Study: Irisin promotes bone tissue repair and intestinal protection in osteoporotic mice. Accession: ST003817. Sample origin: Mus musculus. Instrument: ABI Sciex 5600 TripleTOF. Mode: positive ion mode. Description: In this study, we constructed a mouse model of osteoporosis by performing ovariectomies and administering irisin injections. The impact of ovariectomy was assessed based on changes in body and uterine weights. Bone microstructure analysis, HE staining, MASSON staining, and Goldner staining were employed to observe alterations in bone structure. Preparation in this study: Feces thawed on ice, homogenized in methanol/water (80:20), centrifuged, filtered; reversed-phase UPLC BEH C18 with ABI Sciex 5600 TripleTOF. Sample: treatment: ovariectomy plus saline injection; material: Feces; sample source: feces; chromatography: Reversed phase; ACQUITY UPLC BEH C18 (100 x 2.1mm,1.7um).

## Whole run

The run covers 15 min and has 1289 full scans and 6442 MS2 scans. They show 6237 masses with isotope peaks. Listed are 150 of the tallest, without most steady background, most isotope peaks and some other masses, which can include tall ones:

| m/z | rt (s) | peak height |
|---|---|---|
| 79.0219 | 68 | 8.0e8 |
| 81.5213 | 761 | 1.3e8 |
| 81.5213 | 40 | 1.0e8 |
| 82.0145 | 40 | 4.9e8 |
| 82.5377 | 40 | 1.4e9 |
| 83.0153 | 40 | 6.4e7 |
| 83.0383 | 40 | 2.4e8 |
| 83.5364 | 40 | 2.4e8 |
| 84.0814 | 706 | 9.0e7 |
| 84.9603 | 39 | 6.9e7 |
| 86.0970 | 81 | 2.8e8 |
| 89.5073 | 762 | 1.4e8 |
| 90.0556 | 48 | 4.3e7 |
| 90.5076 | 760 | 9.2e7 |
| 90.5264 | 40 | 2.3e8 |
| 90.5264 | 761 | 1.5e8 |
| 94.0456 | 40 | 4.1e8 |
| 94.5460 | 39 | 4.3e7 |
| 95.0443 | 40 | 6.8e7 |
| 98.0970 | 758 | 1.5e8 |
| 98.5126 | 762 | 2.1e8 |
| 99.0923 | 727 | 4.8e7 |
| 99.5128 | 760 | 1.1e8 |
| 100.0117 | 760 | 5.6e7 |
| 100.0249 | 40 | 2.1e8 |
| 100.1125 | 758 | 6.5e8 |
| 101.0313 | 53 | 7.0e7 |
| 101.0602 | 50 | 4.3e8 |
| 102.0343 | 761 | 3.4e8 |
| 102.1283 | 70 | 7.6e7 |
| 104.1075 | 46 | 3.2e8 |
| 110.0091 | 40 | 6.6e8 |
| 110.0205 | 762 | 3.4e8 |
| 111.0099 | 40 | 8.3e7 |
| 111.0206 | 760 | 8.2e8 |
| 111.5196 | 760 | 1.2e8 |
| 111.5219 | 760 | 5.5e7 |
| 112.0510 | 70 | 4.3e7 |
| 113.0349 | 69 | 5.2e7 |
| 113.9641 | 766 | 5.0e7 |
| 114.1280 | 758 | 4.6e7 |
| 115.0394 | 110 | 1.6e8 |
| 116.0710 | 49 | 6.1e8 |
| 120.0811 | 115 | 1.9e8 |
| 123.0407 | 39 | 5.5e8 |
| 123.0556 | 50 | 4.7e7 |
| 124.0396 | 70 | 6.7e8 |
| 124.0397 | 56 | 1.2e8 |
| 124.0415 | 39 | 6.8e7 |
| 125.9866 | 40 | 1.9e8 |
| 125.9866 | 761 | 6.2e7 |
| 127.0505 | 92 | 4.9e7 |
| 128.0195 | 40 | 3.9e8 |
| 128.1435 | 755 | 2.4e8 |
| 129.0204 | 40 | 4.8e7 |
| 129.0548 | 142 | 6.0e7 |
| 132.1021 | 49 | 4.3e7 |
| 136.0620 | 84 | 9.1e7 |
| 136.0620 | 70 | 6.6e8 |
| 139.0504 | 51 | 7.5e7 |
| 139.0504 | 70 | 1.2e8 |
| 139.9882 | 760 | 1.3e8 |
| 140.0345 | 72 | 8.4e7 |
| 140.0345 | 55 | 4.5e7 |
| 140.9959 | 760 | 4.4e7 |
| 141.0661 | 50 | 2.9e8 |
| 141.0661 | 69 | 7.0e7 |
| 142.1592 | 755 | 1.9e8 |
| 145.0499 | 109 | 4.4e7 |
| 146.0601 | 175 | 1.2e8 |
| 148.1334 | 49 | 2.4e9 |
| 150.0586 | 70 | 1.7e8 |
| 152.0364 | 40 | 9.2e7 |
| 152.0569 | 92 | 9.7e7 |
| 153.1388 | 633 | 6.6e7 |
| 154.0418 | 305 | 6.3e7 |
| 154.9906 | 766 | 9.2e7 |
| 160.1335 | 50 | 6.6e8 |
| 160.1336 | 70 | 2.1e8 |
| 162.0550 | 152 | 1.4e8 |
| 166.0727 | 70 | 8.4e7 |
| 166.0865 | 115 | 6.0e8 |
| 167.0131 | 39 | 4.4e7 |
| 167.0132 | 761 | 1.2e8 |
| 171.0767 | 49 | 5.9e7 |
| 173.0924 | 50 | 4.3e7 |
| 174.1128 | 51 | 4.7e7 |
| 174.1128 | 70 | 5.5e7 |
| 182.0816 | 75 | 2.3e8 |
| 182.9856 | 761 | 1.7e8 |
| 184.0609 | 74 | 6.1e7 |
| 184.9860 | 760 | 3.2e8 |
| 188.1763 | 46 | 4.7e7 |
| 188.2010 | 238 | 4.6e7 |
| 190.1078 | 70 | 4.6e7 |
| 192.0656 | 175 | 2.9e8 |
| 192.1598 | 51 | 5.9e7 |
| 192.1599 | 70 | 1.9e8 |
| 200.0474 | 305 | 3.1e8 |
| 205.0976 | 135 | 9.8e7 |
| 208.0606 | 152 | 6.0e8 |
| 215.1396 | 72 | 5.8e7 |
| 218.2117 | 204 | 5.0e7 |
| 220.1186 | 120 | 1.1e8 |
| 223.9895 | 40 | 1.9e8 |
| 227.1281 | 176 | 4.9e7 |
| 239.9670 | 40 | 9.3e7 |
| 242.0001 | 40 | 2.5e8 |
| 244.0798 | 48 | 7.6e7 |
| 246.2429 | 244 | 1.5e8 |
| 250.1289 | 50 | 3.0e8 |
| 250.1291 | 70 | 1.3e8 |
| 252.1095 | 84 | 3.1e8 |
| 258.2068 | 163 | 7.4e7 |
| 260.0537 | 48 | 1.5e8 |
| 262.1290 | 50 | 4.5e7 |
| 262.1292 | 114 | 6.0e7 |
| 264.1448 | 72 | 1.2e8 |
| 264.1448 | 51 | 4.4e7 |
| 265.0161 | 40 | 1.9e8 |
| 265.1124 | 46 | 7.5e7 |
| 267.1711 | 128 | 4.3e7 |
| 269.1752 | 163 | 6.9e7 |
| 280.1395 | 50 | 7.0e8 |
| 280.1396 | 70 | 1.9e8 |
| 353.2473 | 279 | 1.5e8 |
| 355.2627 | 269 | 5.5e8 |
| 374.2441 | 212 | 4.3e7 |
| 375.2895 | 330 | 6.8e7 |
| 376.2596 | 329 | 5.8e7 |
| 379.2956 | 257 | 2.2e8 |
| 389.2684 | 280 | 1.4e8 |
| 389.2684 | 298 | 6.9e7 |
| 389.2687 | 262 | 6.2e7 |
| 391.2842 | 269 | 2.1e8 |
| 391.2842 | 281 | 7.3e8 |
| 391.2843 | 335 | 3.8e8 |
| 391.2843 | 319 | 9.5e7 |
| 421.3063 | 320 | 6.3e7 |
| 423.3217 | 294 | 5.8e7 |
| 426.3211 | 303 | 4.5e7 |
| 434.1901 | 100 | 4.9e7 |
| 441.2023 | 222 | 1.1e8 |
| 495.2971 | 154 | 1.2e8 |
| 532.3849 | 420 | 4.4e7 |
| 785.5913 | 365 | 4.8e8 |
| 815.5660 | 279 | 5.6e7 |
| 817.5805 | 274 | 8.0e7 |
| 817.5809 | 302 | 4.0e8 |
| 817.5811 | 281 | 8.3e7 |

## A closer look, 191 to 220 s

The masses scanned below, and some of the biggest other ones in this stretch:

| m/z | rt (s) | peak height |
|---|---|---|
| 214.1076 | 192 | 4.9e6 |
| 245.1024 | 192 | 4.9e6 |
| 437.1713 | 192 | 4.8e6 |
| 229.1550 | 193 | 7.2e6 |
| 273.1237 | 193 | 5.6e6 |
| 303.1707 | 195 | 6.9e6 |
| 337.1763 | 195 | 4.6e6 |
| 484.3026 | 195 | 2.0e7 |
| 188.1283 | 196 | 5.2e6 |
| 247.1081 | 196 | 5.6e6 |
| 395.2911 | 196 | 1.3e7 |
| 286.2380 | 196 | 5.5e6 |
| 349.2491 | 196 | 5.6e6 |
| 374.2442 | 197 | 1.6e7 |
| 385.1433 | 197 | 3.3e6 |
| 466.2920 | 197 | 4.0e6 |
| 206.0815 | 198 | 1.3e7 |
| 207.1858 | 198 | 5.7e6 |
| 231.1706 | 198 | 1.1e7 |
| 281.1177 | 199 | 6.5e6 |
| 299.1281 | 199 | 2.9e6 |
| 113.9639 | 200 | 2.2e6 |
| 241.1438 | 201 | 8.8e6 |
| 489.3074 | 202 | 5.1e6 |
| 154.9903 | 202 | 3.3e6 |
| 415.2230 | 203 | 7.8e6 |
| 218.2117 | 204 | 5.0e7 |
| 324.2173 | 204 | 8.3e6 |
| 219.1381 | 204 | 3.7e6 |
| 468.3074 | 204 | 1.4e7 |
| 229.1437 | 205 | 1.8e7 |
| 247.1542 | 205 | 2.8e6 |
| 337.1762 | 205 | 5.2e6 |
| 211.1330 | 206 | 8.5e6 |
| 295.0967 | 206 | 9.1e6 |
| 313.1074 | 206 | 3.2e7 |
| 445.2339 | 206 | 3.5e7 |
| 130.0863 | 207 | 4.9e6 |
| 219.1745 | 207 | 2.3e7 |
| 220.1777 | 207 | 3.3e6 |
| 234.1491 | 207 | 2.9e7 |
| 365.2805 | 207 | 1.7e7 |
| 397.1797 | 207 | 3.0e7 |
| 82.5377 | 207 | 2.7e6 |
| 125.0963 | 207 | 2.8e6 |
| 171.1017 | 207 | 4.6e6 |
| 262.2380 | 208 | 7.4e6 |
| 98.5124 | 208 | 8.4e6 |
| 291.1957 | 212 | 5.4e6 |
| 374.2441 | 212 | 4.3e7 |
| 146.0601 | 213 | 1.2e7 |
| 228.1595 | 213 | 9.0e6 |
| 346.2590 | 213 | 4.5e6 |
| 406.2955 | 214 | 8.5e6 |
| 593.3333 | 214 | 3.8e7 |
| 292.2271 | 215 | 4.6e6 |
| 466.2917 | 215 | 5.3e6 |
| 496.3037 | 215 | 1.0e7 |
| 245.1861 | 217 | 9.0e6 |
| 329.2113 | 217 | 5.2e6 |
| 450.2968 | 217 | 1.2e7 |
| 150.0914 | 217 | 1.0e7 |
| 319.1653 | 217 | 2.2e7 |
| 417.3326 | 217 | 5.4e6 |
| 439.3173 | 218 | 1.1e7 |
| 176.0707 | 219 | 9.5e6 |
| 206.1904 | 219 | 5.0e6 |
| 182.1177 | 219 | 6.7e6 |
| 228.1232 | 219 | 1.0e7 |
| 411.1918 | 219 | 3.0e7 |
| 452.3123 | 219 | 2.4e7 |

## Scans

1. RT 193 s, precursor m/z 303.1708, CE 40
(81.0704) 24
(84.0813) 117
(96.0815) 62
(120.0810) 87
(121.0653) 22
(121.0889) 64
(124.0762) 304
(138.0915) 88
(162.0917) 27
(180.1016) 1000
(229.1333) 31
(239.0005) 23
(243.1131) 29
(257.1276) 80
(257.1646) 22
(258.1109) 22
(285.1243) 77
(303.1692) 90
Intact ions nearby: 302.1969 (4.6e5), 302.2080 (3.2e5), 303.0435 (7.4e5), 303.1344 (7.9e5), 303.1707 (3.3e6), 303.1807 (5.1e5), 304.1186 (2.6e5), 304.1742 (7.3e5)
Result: Tentative composition C17H23N2O3+.
Fragment ions: 84.0813 C5H10N+; 96.0815 C6H10N+; 120.0810 C8H10N+; 124.0762 C7H10NO+; 138.0915 C8H12NO+; 180.1016 C10H14NO2+; 303.1692 C17H23N2O3+ precursor

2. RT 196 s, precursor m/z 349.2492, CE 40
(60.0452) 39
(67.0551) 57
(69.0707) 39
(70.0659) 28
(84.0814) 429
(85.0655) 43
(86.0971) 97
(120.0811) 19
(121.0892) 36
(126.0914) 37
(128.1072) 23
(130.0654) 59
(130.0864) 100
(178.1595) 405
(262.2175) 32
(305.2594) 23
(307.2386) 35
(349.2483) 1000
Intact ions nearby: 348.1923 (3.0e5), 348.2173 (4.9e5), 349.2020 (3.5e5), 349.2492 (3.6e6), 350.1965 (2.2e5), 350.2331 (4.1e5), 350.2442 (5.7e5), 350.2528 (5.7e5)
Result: A weak lead: FA 14:4 amide of lysine, C20H32N2O3, [M+H]+.
Fragment ions: 60.0452 C2H6NO+; 67.0551 C5H7+; 69.0707 C5H9+; 70.0659 C4H8N+; 84.0814 C5H10N+; 85.0655 C5H9O+; 86.0971 C5H12N+; 120.0811 C8H10N+; 126.0914 C7H12NO+; 128.1072 C7H14NO+; 130.0654 C9H8N+; 130.0864 C6H12NO2+; 178.1595 C12H20N+; 262.2175 C17H28NO+ (C3H5NO2 lost); 305.2594 C19H33N2O+ (CO2 lost); 307.2386 C18H31N2O2+ (C2H2O lost); 349.2483 C20H33N2O3+ precursor

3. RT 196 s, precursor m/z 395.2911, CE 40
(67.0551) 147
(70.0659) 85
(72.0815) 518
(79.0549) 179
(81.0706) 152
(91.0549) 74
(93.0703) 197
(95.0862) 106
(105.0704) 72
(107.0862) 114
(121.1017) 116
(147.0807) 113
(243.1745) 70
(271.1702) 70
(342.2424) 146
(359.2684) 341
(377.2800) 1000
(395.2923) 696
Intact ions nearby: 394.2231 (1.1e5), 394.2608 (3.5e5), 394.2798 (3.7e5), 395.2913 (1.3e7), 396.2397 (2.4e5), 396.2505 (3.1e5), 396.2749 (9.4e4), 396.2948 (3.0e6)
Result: Tentative composition C22H39N2O4+. Another ion of the same compound would help confirm this.
Fragment ions: 67.0551 C5H7+; 70.0659 C4H8N+; 72.0815 C4H10N+; 79.0549 C6H7+; 81.0706 C6H9+; 91.0549 C7H7+; 93.0703 C7H9+; 95.0862 C7H11+; 105.0704 C8H9+; 107.0862 C8H11+; 121.1017 C9H13+; 147.0807 C10H11O+; 342.2424 C22H32NO2+ (2 H2O + NH3 lost); 377.2800 C22H37N2O3+ (H2O lost); 395.2923 C22H39N2O4+ precursor

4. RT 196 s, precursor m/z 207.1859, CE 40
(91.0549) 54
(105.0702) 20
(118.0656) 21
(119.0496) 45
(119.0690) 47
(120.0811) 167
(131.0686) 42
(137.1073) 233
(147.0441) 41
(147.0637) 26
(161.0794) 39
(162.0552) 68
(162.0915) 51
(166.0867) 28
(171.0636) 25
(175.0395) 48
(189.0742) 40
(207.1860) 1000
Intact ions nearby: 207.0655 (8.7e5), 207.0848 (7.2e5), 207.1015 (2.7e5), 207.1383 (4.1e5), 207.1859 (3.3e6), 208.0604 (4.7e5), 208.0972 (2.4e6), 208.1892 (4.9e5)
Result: Tentative composition C13H23N2+. This spectrum alone may not be enough to confirm it.

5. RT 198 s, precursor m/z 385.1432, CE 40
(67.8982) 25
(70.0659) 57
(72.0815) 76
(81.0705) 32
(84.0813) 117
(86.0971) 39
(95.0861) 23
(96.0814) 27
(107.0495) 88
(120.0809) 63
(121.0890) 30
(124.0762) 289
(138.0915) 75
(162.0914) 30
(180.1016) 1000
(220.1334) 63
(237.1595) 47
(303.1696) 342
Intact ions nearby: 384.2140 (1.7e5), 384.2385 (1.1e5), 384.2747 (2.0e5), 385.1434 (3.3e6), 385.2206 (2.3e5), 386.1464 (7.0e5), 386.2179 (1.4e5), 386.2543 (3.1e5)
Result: Small ions: 124.0762 C7H10NO+, 120.0809 C8H10N+, 107.0495 C7H7O+, 84.0813 C5H10N+, 72.0815 C4H10N+, 70.0659 C4H8N+. No formula scored well. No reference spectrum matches.

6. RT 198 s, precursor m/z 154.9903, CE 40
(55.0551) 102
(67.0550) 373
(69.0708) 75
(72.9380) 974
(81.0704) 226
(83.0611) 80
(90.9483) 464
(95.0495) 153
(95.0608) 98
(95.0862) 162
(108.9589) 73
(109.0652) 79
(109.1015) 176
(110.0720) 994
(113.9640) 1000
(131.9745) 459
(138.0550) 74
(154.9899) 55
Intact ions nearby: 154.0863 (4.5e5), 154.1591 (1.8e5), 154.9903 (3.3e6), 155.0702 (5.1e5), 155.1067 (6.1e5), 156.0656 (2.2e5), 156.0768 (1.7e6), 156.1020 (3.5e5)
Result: Likely iron adduct ion: FeC4H7N2O+.

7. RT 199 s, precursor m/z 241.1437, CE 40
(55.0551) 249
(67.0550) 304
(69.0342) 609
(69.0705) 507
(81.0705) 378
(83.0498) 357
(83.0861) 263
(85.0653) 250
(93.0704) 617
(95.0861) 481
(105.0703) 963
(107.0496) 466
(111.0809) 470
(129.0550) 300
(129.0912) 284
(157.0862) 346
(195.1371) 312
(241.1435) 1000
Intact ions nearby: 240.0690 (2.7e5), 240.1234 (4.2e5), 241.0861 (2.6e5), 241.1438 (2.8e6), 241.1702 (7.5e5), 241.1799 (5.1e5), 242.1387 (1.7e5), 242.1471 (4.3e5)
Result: Losses from the precursor: C6H10O4 to 95.0861. Small ions: 111.0809 C7H11O+, 107.0496 C7H7O+, 105.0703 C8H9+, 95.0861 C7H11+, 93.0704 C7H9+, 85.0653 C5H9O+, 83.0861 C6H11+, 83.0498 C5H7O+, 81.0705 C6H9+, 69.0705 C5H9+, 69.0342 C4H5O+, 67.0550 C5H7+, 55.0551 C4H7+. No formula scored well. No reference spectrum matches.

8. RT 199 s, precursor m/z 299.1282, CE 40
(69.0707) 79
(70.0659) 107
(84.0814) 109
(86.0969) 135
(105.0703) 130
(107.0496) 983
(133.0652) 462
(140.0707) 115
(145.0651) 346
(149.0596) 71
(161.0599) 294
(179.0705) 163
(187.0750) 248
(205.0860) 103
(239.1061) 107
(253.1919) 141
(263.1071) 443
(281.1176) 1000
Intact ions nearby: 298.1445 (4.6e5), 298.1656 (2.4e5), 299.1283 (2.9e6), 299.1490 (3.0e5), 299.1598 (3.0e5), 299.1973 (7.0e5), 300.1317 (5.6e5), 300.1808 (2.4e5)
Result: Losses from the precursor: H2O to 281.1176, 2 H2O to 263.1071. Small ions: 107.0496 C7H7O+, 105.0703 C8H9+, 86.0969 C5H12N+, 84.0814 C5H10N+, 70.0659 C4H8N+, 69.0707 C5H9+. No formula scored well. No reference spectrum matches.

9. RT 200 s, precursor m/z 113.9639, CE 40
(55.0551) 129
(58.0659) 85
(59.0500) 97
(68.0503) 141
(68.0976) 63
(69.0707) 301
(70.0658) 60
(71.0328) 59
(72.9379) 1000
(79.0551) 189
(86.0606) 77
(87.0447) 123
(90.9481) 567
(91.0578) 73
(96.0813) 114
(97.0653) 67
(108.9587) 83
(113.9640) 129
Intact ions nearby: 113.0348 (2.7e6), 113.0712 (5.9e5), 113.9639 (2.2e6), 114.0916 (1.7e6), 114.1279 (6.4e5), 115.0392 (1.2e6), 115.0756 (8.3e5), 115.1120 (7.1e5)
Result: Likely iron adduct ion: FeC2H4NO+. The spectrum may be mixed.

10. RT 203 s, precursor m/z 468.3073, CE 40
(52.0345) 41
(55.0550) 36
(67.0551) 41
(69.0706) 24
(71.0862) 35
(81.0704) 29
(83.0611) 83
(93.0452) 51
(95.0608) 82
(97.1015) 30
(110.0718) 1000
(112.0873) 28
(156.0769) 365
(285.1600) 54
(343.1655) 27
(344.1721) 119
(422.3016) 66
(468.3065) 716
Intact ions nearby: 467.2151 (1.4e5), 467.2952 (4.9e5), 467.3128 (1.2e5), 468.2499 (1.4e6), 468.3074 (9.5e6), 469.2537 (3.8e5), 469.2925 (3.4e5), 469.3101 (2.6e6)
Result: Tentative composition C24H42N3O6+. Another ion of the same compound would help confirm this.
Fragment ions: 67.0551 C5H7+; 83.0611 C4H7N2+; 93.0452 C5H5N2+; 95.0608 C5H7N2+; 110.0718 C5H8N3+; 156.0769 C6H10N3O2+; 422.3016 C23H40N3O4+ (CH2O2 lost); 468.3065 C24H42N3O6+ precursor

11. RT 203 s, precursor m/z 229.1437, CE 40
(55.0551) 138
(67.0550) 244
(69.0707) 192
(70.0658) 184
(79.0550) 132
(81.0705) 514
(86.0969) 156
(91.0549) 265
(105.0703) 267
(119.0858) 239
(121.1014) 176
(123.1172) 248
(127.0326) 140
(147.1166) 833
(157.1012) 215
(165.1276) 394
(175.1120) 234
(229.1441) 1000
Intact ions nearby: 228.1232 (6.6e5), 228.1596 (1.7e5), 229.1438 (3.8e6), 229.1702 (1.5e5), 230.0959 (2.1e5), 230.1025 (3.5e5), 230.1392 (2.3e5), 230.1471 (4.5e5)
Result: Losses from the precursor: 3 H2O to 175.1120, CH2O2 + H2O to 165.1276. Small ions: 123.1172 C9H15+, 121.1014 C9H13+, 86.0969 C5H12N+, 81.0705 C6H9+, 79.0550 C6H7+, 70.0658 C4H8N+, 69.0707 C5H9+, 67.0550 C5H7+, 55.0551 C4H7+. Possible markers: 86.0969 (leucine or isoleucine immonium), 70.0658 (proline immonium). No formula scored well. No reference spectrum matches.

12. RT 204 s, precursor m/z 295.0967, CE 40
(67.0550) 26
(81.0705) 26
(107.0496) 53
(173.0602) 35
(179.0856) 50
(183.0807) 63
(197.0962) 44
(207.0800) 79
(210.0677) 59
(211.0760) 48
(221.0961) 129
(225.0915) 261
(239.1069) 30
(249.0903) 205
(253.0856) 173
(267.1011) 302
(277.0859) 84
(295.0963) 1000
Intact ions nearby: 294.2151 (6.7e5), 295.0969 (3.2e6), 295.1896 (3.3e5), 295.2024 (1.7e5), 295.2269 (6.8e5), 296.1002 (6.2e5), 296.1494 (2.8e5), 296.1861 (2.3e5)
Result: Ion formula C18H15O4+; adduct and structure open.
Fragment ions: 67.0550 C5H7+; 81.0705 C6H9+; 107.0496 C7H7O+; 173.0602 C11H9O2+; 179.0856 C14H11+; 183.0807 C13H11O+; 197.0962 C14H13O+ (C4H2O3 lost); 210.0677 C14H10O2+•; 211.0760 C14H11O2+ (C4H4O2 lost); 221.0961 C16H13O+ (C2H2O3 lost); 225.0915 C15H13O2+ (C3H2O2 lost); 239.1069 C16H15O2+ (C2O2 lost); 277.0859 C18H13O3+ (H2O lost); 295.0963 C18H15O4+ precursor

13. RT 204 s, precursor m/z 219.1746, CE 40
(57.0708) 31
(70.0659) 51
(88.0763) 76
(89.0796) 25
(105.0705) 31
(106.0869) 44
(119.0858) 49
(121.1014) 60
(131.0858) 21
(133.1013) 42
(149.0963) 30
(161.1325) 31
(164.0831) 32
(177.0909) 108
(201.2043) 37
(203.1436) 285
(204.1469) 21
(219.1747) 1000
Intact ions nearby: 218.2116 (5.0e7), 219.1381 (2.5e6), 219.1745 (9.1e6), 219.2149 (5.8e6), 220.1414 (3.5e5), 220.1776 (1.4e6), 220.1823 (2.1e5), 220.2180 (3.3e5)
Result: Small ions: 161.1325 C12H17+, 133.1013 C10H13+, 131.0858 C10H11+, 121.1014 C9H13+, 119.0858 C9H11+, 105.0705 C8H9+, 57.0708 C4H9+. No formula scored well. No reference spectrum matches.

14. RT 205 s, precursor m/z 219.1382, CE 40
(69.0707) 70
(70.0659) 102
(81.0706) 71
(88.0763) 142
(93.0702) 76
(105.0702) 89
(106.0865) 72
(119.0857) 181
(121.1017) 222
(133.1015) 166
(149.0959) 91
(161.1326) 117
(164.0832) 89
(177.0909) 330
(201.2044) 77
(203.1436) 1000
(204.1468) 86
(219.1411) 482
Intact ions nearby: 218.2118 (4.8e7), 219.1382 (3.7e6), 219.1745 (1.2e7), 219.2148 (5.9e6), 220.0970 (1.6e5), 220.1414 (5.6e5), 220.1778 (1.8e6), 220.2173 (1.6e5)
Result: Losses from the precursor: C3H6 to 177.0909. Small ions: 161.1326 C12H17+, 133.1015 C10H13+, 121.1017 C9H13+, 119.0857 C9H11+, 105.0702 C8H9+, 93.0702 C7H9+, 81.0706 C6H9+, 70.0659 C4H8N+, 69.0707 C5H9+. No formula scored well. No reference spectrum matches. The spectrum may be mixed.

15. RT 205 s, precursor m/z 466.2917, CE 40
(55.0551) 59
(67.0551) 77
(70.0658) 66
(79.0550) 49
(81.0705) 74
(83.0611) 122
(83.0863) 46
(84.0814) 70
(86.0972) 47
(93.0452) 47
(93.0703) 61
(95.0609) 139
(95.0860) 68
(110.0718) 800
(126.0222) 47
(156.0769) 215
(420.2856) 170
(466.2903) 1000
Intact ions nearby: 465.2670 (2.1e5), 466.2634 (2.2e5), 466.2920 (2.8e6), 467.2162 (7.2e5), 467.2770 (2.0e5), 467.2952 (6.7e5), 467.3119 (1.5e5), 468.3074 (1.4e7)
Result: C24H40N3O6+; most likely C24H39N3O6 as [M+H]+. No structure assigned.
Fragment ions: 55.0551 C4H7+; 67.0551 C5H7+; 70.0658 C4H8N+; 79.0550 C6H7+; 81.0705 C6H9+; 83.0611 C4H7N2+; 83.0863 C6H11+; 84.0814 C5H10N+; 86.0972 C5H12N+; 93.0452 C5H5N2+; 93.0703 C7H9+; 95.0609 C5H7N2+; 95.0860 C7H11+; 110.0718 C5H8N3+; 156.0769 C6H10N3O2+; 420.2856 C23H38N3O4+ (CH2O2 lost); 466.2903 C24H40N3O6+ precursor

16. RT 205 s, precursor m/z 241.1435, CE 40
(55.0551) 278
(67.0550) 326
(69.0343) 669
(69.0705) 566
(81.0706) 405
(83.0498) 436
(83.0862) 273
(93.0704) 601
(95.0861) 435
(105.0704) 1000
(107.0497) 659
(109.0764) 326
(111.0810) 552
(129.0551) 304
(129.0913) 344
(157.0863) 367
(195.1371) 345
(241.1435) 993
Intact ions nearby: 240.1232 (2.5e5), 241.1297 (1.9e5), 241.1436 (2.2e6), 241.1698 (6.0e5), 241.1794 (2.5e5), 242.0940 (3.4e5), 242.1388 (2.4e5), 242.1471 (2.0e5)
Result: Losses from the precursor: C6H10O4 to 95.0861. Small ions: 129.0551 C6H9O3+, 111.0810 C7H11O+, 109.0764 C6H9N2+, 107.0497 C7H7O+, 105.0704 C8H9+, 95.0861 C7H11+, 93.0704 C7H9+, 83.0862 C6H11+, 83.0498 C5H7O+, 81.0706 C6H9+, 69.0705 C5H9+, 69.0343 C4H5O+, 67.0550 C5H7+, 55.0551 C4H7+. No formula scored well. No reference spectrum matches.

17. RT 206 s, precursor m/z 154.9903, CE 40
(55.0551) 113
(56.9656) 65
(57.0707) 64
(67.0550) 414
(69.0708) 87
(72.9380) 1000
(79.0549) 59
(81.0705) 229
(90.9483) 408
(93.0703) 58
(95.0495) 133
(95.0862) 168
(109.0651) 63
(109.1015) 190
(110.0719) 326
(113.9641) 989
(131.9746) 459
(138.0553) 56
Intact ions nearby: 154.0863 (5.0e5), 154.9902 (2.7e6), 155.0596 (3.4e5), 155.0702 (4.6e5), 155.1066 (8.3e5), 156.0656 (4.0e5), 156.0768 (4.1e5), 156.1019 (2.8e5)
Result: Likely iron adduct ion: FeC4H7N2O+.

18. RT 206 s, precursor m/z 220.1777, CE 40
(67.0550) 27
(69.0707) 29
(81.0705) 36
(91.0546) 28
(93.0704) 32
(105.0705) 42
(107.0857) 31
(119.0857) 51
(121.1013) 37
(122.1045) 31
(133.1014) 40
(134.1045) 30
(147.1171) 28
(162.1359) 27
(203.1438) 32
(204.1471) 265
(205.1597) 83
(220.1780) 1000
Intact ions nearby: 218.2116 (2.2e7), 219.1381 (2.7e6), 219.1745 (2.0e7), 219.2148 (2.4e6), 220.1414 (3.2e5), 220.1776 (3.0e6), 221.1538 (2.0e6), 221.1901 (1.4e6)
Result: Ion formula C15H23O+; adduct and structure open. What was isolated is the M+1 isotope of that ion.

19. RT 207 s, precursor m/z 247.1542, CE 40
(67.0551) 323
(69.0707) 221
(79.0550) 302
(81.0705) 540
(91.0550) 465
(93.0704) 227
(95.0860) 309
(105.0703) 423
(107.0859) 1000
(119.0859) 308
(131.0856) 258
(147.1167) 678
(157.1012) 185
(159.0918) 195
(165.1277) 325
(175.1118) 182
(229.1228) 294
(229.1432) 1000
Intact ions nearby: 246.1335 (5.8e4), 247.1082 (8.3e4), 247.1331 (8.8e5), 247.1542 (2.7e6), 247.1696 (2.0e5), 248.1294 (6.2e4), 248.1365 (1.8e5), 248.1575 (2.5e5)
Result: Formula C12H22O5 ([M+H]+), rings plus double bonds: 2. No structure assigned.
Fragment ions: 67.0551 C5H7+; 69.0707 C5H9+; 79.0550 C6H7+; 81.0705 C6H9+; 91.0550 C7H7+; 93.0704 C7H9+; 95.0860 C7H11+; 105.0703 C8H9+; 107.0859 C8H11+; 119.0859 C9H11+; 131.0856 C10H11+; 147.1167 C11H15+; 157.1012 C12H13+; 165.1277 C11H17O+; 175.1118 C12H15O+; 229.1432 C12H21O4+ (H2O lost)

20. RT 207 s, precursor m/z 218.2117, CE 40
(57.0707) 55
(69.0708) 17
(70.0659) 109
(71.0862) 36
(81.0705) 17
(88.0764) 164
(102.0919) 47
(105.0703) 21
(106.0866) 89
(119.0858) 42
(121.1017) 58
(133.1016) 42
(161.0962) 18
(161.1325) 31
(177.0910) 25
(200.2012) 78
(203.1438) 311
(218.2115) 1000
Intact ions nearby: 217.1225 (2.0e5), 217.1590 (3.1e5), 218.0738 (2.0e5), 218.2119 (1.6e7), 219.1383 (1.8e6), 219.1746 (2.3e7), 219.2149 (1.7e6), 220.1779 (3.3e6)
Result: Ion formula C12H28NO2+; adduct and structure open.
Fragment ions: 57.0707 C4H9+; 69.0708 C5H9+; 71.0862 C5H11+; 81.0705 C6H9+; 200.2012 C12H26NO+ (H2O lost); 218.2115 C12H28NO2+ precursor

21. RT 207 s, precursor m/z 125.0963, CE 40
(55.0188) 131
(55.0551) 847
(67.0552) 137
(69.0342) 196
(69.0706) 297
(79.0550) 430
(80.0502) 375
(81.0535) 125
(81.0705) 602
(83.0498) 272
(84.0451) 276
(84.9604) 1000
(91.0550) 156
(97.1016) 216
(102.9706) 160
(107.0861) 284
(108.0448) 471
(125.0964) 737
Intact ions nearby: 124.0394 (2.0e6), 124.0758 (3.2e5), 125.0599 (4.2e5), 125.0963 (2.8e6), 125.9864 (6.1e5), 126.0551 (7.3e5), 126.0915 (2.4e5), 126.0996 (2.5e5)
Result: Losses from the precursor: H2O to 107.0861, CO to 97.1016, C3H6 to 83.0498, C2H6O to 79.0550. Small ions: 107.0861 C8H11+, 97.1016 C7H13+, 83.0498 C5H7O+, 81.0705 C6H9+, 80.0502 C5H6N+, 79.0550 C6H7+, 69.0706 C5H9+, 69.0342 C4H5O+, 67.0552 C5H7+, 55.0551 C4H7+, 55.0188 C3H3O+. No formula scored well. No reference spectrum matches.

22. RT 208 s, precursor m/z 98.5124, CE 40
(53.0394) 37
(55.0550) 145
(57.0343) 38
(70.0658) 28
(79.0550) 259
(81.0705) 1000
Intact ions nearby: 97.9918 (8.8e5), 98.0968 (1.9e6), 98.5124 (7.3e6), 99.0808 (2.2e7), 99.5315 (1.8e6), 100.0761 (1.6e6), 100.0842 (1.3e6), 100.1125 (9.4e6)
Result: No formula scored well. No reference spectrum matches. The spectrum may be mixed.

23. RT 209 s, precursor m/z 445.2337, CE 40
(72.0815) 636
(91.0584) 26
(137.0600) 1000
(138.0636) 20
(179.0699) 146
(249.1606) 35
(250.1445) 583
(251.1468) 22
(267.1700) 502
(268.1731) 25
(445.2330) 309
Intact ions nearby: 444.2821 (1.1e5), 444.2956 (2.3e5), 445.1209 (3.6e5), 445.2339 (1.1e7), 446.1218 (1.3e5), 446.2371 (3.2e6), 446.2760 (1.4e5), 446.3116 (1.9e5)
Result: [M+H]+ of C24H32N2O6; best candidate, uncertain: JBIR-94, COc1cc(CCC(=O)NCCCCNC(=O)CCc2ccc(O)c(OC)c2)ccc1O.
Ranked candidates for C24H32N2O6 [M+H]+: JBIR-94, COc1cc(CCC(=O)NCCCCNC(=O)CCc2ccc(O)c(OC)c2)ccc1O (0.69); other (0.31)
Fragment ions: 72.0815 C4H10N+; 137.0600 C8H9O2+; 250.1445 C14H20NO3+; 267.1700 C14H23N2O3+; 445.2330 C24H33N2O6+ precursor

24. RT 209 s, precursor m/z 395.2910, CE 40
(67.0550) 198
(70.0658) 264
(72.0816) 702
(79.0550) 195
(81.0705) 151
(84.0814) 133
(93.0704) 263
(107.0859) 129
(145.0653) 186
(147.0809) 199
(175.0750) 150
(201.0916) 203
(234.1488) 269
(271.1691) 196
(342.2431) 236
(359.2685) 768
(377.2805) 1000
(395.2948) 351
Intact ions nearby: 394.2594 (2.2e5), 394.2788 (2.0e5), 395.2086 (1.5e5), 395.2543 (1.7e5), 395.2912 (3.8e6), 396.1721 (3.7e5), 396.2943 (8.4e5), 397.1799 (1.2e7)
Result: C22H39N2O4+; most likely C22H38N2O4 as [M+H]+. No structure assigned.
Fragment ions: 67.0550 C5H7+; 70.0658 C4H8N+; 72.0816 C4H10N+; 79.0550 C6H7+; 81.0705 C6H9+; 84.0814 C5H10N+; 93.0704 C7H9+; 107.0859 C8H11+; 145.0653 C10H9O+; 147.0809 C10H11O+; 201.0916 C13H13O2+; 234.1488 C14H20NO2+; 342.2431 C22H32NO2+ (2 H2O + NH3 lost); 377.2805 C22H37N2O3+ (H2O lost); 395.2948 C22H39N2O4+ precursor

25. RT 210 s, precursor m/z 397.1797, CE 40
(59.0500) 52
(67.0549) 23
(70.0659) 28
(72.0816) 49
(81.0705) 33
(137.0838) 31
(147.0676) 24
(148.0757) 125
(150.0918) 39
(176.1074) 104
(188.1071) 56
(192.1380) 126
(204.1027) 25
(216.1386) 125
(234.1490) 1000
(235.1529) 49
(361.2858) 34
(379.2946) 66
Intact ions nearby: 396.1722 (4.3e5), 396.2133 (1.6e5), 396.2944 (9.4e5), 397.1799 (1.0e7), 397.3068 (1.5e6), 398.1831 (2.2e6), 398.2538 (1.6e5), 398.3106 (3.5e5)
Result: Tentative composition C19H29N2O5S+.
Fragment ions: 59.0500 C3H7O+; 72.0816 C4H10N+; 148.0757 C9H10NO+; 176.1074 C11H14NO+; 188.1071 C12H14NO+; 216.1386 C14H18NO+; 234.1490 C14H20NO2+

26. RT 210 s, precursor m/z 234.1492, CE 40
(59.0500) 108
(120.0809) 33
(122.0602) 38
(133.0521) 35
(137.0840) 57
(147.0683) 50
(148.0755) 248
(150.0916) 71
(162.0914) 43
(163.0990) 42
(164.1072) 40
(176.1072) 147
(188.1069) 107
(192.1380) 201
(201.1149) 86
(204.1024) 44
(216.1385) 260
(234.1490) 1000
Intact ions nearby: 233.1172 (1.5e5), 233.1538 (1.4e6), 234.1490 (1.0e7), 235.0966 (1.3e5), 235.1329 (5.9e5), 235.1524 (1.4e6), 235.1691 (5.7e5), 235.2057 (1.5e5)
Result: Comes out with scan 25, whose fragments include this mass, so it may be a piece formed before the scan. Without that clue: Tentative composition C14H20NO2+.
Fragment ions: 59.0500 C3H7O+; 120.0809 C8H10N+; 122.0602 C7H8NO+; 133.0521 C8H7NO+•; 137.0840 C8H11NO+•; 147.0683 C9H9NO+•; 148.0755 C9H10NO+ (C5H10O lost); 150.0916 C9H12NO+ (C5H8O lost); 162.0914 C10H12NO+ (C4H8O lost); 163.0990 C10H13NO+•; 164.1072 C10H14NO+ (C4H6O lost); 176.1072 C11H14NO+ (C3H6O lost); 188.1069 C12H14NO+ (C2H6O lost); 201.1149 C13H15NO+•; 204.1024 C12H14NO2+ (C2H6 lost); 216.1385 C14H18NO+ (H2O lost); 234.1490 C14H20NO2+ precursor

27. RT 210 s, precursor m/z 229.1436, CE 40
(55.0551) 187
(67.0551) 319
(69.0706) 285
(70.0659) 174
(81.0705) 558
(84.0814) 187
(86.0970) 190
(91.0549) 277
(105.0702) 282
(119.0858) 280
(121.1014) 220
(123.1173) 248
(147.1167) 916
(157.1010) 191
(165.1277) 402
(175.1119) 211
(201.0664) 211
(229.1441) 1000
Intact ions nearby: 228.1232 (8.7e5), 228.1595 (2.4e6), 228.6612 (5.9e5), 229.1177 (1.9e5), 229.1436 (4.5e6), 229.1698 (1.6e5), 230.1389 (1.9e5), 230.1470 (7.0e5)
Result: Elutes with scan 19, and the two masses fit one molecule, C12H22O5, as [M+H]+ there and [M+H-H2O]+ here. Going by this scan only: Losses from the precursor: 3 H2O to 175.1119, CH2O2 + H2O to 165.1277. Small ions: 123.1173 C9H15+, 121.1014 C9H13+, 86.0970 C5H12N+, 84.0814 C5H10N+, 81.0705 C6H9+, 70.0659 C4H8N+, 69.0706 C5H9+, 67.0551 C5H7+, 55.0551 C4H7+. Possible markers: 86.0970 (leucine or isoleucine immonium), 84.0814 (lysine or pipecolate immonium), 70.0659 (proline immonium). No formula scored well. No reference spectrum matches.

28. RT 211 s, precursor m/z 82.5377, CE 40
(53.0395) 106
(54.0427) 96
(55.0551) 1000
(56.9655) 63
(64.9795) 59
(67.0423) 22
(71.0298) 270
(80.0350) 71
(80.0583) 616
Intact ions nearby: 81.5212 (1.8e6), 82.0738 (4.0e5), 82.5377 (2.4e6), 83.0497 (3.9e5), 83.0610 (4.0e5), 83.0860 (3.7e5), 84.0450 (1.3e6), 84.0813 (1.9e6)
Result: No formula scored well. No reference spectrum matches.

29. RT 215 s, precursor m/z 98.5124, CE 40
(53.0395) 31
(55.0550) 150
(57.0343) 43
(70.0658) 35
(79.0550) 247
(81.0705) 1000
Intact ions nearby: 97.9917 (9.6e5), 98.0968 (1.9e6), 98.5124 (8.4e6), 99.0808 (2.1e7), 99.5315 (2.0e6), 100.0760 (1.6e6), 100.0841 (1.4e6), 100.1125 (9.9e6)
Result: No formula scored well. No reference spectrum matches. The spectrum may be mixed.

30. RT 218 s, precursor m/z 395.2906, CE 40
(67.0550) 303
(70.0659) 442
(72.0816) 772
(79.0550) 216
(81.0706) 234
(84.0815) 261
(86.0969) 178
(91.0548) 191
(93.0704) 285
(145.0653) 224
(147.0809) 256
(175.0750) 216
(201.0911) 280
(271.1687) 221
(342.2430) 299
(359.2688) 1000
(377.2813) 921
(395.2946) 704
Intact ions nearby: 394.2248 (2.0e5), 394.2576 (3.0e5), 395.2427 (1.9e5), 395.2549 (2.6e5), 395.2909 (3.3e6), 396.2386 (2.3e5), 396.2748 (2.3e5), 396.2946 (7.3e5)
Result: Losses from the precursor: H2O to 377.2813. Small ions: 93.0704 C7H9+, 91.0548 C7H7+, 86.0969 C5H12N+, 84.0815 C5H10N+, 81.0706 C6H9+, 79.0550 C6H7+, 72.0816 C4H10N+, 70.0659 C4H8N+, 67.0550 C5H7+. Possible markers: 91.0548 (benzyl or tropylium), 86.0969 (leucine or isoleucine immonium), 84.0815 (lysine or pipecolate immonium). No formula scored well. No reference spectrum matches.

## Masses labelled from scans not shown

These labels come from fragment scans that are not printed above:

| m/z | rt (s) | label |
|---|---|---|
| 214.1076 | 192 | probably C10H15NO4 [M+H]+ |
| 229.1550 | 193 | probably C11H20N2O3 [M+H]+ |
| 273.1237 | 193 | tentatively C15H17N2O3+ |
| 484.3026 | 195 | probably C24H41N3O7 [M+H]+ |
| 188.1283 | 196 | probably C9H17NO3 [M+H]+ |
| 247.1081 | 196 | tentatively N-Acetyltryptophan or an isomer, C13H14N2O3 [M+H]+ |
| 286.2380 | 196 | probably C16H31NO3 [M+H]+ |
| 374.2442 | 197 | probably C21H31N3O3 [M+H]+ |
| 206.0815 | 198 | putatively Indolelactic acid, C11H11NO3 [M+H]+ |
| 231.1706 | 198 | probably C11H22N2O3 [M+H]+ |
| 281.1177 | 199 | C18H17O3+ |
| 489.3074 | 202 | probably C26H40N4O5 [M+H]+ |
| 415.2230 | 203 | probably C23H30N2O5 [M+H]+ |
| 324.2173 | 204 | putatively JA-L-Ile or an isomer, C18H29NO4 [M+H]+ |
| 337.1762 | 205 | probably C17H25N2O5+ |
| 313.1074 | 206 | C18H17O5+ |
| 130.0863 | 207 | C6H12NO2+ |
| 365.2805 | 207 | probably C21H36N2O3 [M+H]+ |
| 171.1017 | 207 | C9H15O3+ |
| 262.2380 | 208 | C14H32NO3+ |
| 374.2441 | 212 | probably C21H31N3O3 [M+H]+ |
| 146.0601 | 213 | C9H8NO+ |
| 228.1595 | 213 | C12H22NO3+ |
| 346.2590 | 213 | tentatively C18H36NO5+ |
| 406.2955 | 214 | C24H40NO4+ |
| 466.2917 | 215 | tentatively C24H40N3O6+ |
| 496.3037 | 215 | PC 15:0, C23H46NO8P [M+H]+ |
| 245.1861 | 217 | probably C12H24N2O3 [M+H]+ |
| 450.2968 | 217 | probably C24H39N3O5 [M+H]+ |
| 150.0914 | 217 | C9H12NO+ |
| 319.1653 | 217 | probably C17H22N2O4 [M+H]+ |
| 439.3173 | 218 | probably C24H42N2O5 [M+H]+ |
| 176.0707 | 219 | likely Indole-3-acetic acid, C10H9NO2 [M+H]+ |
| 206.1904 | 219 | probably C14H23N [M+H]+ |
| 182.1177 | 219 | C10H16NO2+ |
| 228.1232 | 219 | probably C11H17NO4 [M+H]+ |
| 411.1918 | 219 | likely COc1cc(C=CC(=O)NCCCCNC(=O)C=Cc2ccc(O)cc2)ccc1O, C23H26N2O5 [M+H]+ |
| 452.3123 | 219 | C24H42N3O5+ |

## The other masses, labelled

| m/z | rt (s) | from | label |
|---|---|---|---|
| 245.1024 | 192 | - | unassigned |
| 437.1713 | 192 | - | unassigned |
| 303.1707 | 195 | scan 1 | tentatively C17H23N2O3+ |
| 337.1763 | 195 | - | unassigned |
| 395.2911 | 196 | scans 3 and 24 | probably C22H38N2O4 [M+H]+ |
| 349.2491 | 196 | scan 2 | tentatively FA 14:4 amide of lysine, C20H32N2O3 [M+H]+ |
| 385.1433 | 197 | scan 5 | unassigned |
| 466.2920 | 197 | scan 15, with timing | probably [M+H-H2O]+ of the molecule that gives 484.3026 (C24H41N3O7) |
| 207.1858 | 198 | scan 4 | tentatively C13H23N2+ |
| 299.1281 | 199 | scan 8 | unassigned |
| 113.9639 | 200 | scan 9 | probably an iron adduct ion |
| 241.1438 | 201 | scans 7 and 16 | unassigned |
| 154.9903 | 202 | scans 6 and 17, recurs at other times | probably an iron adduct ion (perhaps background, or a peak's tail) |
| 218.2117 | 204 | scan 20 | C12H28NO2+ |
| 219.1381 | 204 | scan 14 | unassigned |
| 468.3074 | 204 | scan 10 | tentatively C24H42N3O6+ |
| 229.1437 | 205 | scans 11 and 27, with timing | probably [M+H-H2O]+ of the molecule that gives 247.1542 (C12H22O5) |
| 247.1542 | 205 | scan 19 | probably C12H22O5 [M+H]+ |
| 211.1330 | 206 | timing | probably [M+H-2H2O]+ of the molecule that gives 247.1542 (C12H22O5) |
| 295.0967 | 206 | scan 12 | C18H15O4+ |
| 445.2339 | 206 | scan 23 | tentatively JBIR-94, C24H32N2O6 [M+H]+ |
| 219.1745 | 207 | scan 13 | unassigned |
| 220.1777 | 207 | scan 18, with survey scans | probably an isotope peak of 219.1745 |
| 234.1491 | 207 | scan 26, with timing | C14H20NO2+, probably an in-source fragment of the molecule that gives 397.1797 (tentatively C19H29N2O5S+) |
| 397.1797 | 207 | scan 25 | tentatively C19H29N2O5S+ |
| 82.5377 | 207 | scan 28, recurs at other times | unassigned (perhaps background, or a peak's tail) |
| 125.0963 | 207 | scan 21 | unassigned |
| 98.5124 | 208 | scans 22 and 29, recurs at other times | unassigned (perhaps background, or a peak's tail) |
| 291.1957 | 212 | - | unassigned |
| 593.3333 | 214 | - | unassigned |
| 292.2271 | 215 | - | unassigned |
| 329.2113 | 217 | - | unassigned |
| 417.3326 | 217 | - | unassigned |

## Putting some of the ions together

- At 195 s, 2 masses probably come from one molecule, C24H41N3O7: 484.3026 [M+H]+ and 466.2920 [M+H-H2O]+.
- At 205 s, 3 masses probably come from one molecule, C12H22O5: 247.1542 [M+H]+, 229.1437 [M+H-H2O]+ and 211.1330 [M+H-2H2O]+.